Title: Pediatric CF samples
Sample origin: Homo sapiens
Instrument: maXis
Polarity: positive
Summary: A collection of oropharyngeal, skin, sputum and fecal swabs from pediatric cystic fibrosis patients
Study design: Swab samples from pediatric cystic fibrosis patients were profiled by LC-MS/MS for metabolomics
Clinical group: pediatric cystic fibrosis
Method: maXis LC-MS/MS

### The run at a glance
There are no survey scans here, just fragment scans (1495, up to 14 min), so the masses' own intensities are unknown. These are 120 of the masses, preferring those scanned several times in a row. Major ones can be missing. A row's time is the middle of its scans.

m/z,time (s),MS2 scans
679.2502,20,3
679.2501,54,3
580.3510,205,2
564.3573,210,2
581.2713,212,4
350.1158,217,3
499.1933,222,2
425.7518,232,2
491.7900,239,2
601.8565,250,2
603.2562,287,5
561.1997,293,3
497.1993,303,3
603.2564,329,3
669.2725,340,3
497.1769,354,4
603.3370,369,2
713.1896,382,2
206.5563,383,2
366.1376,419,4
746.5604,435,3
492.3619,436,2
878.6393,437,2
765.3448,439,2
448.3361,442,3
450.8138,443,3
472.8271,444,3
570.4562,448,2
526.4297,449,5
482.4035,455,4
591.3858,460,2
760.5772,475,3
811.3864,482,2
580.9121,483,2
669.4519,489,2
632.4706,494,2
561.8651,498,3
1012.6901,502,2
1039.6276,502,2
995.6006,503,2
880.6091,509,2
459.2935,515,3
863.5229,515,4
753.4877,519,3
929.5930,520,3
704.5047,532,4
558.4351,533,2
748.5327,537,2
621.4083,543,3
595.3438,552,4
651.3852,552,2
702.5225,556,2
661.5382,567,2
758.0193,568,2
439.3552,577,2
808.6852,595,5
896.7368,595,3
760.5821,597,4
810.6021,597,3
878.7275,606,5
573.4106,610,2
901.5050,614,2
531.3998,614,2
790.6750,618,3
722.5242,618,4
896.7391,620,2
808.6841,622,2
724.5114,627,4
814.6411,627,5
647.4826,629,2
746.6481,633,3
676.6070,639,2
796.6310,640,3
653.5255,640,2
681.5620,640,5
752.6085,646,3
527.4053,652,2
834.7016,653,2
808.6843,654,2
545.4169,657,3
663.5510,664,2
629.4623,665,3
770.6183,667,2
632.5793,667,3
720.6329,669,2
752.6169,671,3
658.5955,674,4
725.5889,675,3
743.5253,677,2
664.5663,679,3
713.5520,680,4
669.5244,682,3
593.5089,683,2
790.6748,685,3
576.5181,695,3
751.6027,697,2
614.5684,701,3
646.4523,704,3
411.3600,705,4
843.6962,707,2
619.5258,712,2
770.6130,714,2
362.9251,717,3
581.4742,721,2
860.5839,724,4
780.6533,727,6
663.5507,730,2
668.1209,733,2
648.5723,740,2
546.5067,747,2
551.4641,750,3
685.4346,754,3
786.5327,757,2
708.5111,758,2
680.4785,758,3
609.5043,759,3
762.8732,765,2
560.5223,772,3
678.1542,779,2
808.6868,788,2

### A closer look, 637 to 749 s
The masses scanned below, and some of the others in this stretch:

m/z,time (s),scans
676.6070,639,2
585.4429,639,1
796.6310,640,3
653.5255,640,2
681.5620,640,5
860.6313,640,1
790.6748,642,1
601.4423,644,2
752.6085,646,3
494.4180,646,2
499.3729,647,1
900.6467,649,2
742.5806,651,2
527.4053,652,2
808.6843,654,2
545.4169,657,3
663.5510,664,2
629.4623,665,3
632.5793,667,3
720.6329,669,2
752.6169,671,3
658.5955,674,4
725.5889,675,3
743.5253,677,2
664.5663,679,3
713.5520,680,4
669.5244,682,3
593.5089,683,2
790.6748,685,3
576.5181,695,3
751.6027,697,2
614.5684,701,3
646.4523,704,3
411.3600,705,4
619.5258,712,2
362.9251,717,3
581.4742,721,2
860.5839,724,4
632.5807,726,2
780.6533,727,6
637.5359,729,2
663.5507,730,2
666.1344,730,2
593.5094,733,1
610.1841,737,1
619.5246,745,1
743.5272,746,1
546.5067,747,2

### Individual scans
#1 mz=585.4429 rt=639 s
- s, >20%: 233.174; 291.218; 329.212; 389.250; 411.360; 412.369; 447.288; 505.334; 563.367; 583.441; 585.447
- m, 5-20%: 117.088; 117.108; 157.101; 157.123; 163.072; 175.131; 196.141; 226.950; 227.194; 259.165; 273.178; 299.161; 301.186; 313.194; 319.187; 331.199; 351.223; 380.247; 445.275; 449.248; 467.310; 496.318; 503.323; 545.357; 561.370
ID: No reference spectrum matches. No confident formula. Fragments with one fitting formula: 157.123 C9H17O2+, 157.101 C12H13+.

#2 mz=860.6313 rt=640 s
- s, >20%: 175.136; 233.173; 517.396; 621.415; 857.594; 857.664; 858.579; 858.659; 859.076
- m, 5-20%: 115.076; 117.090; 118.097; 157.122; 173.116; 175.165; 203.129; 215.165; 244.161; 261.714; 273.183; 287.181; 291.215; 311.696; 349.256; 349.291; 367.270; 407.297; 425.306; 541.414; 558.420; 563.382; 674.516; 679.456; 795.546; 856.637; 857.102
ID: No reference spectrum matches. No confident formula. Fragments with one fitting formula: 157.122 C9H17O2+, 118.097 C4H12N3O+, 115.076 C6H11O2+.

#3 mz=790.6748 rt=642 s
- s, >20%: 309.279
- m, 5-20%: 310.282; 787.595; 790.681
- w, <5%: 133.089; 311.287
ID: C45H92NO9+; most likely C45H88O9 as [M+NH4]+. No structure assigned. This scan alone may not settle the call. (p = 0.74).
Candidates for C45H88O9 [M+NH4]+, with the chance of each:
  0.15 CCCCCCCCC=CCCCCCCCC(=O)OCCOCCOCCOCCOCCOCCOCCOCCCCCCCCCCCCC (in silico)
  0.85 none of these

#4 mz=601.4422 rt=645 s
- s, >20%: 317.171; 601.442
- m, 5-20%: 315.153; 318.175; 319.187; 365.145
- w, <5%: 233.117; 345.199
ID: Ion formula probably C37H61O6+. This scan alone may not settle the call. Some main peaks are unassigned, so the spectrum may be mixed.

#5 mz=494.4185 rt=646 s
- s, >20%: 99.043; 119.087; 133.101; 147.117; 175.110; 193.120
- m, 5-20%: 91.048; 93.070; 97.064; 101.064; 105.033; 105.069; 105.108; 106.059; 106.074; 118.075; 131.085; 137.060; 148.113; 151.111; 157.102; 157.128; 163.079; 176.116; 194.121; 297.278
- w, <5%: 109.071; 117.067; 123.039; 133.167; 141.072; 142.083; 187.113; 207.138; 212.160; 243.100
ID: C30H56NO4+; most likely C30H52O4 as [M+NH4]+. No structure assigned. This scan alone may not settle the call. (p = 0.76)

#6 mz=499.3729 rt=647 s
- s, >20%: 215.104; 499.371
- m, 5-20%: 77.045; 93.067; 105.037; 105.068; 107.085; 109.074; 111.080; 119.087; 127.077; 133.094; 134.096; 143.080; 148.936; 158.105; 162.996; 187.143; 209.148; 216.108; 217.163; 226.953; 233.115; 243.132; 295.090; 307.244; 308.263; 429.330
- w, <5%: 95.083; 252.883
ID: Appears at about the same time as scan 5, and together they fit one molecule, C30H52O4, as [M+NH4]+ there and [M+Na]+ here. The ion is then C30H52NaO4+.

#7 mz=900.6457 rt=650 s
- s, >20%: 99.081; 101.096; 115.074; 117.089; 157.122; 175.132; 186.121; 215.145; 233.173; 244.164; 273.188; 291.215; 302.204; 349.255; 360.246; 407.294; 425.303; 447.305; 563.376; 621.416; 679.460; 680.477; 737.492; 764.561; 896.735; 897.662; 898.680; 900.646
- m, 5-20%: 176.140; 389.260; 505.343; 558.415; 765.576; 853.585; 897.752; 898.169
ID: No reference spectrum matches. No confident formula. Fragments with one fitting formula: 101.096 C6H13O+, 99.081 C6H11O+.

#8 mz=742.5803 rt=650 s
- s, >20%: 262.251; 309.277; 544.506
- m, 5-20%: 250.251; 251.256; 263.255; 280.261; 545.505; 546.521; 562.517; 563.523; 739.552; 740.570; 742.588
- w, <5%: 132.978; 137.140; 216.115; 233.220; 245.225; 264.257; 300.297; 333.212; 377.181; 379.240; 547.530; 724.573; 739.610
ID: The ion is C42H80NO9+.

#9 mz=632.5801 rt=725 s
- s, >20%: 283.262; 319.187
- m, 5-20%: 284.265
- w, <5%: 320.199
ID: Tentatively CCCCCCCCCCCCCCCC(=O)OCCOCCOCCOCCOCCCCCCCCCCCCC or a related isomer (C37H74O6, [M+NH4]+). (p = 0.52).
Candidates for C37H74O6 [M+NH4]+, with the chance of each:
  0.39 CCCCCCCCCCCCCCCC(=O)OCCOCCOCCOCCOCCCCCCCCCCCCC
  0.61 none of these

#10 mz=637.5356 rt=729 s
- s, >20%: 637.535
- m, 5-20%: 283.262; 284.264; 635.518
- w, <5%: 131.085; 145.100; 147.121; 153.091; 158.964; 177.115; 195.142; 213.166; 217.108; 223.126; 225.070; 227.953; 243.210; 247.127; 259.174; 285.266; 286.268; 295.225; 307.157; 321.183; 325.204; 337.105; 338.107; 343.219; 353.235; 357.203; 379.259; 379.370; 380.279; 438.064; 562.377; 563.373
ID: Elutes with scan 9, and together they fit one molecule, C37H74O6, as [M+NH4]+ there and [M+Na]+ here. Without that clue: Ion formula probably C39H73O6+. This scan alone may not settle the call.

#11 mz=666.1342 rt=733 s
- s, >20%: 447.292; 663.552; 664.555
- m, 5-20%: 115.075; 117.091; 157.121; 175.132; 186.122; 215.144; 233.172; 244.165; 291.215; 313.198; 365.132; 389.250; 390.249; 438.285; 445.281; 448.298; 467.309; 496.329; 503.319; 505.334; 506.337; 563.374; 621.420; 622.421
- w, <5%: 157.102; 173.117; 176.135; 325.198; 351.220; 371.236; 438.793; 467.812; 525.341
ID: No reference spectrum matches. No confident formula. Fragments with one fitting formula: 117.091 C6H13O2+, 115.075 C6H11O2+.

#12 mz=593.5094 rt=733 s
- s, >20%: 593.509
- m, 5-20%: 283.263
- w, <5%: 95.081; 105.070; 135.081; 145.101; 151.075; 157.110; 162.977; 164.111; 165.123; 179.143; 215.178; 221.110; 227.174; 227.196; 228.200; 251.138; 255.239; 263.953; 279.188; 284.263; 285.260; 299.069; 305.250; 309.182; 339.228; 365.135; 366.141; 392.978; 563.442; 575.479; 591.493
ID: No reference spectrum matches. No confident formula. Fragments with one fitting formula: 165.123 C6H17N2O3+, 145.101 C11H13+, 105.070 C8H9+.

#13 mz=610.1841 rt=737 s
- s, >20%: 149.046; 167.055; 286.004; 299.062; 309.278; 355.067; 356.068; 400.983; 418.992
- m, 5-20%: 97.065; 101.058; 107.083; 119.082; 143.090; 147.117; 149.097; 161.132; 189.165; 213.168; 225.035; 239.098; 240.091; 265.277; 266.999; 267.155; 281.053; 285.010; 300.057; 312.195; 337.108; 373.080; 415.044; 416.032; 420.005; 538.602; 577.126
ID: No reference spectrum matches. No confident formula. Fragments with one fitting formula: 161.132 C12H17+, 147.117 C11H15+, 97.065 C6H9O+.

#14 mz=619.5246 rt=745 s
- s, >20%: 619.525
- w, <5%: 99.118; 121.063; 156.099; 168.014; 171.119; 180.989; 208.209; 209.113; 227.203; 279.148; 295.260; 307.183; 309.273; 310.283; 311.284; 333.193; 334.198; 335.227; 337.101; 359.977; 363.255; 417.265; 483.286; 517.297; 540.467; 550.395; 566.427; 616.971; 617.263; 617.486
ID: Ion formula probably C39H71O5+. This scan alone may not settle the call.

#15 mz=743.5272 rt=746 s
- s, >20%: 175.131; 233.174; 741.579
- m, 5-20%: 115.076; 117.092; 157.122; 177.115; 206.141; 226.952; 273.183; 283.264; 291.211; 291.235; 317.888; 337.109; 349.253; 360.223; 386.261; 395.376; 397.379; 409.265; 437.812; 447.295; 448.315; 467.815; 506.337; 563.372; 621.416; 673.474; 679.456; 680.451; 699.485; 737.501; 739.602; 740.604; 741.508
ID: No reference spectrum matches. No confident formula. Fragments with one fitting formula: 157.122 C9H17O2+.

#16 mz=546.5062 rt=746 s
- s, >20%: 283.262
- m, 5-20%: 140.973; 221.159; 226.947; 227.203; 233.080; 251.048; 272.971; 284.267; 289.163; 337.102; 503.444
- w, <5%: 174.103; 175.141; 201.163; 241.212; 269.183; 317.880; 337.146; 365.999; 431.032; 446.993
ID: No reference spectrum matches. Formula candidates: C32H68NO5+, score 0.15.

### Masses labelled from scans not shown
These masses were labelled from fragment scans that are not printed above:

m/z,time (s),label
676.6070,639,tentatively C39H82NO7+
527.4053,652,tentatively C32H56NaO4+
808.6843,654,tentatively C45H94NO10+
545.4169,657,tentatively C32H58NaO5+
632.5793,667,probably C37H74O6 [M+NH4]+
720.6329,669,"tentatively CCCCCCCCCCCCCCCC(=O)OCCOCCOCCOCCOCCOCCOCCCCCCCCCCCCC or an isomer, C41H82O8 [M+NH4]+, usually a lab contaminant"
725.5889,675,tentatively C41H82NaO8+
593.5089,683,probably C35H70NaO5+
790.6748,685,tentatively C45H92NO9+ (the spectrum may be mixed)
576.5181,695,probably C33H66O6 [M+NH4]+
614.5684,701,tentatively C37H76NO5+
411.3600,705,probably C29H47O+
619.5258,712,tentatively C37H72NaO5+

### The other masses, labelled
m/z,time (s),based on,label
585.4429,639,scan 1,unassigned
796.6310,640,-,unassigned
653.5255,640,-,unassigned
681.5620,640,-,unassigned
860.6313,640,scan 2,unassigned
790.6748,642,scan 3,probably C45H88O9 [M+NH4]+
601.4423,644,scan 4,tentatively C37H61O6+ (the spectrum may be mixed)
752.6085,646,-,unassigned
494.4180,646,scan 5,probably C30H52O4 [M+NH4]+
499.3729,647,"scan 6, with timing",probably [M+Na]+ of the molecule that gives 494.4180 (C30H52O4)
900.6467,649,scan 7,unassigned
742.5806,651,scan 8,probably C42H80NO9+
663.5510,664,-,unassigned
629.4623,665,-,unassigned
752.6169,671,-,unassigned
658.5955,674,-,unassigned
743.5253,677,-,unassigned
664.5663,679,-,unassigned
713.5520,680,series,"likely an ethoxylated polymer, in a series 44.026 Da apart in neutral mass"
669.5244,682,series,"likely an ethoxylated polymer, in a series 44.026 Da apart in neutral mass"
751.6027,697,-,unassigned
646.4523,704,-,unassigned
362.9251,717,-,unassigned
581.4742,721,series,"likely an ethoxylated polymer, in a series 44.026 Da apart in neutral mass"
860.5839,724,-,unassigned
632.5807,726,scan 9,"tentatively CCCCCCCCCCCCCCCC(=O)OCCOCCOCCOCCOCCCCCCCCCCCCC or an isomer, C37H74O6 [M+NH4]+, usually a lab contaminant"
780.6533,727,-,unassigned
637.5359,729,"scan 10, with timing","tentatively C39H73O6+, though it may just be [M+Na]+ of the molecule that gives 632.5807 (C37H74O6), usually a lab contaminant"
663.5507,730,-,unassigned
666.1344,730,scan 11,unassigned
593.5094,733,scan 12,unassigned
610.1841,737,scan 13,unassigned
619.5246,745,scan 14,tentatively C39H71O5+
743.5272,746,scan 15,unassigned
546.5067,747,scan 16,unassigned

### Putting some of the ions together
- At 646 s, 2 masses probably come from one molecule, C30H52O4: 494.4180 [M+NH4]+ and 499.3729 [M+Na]+.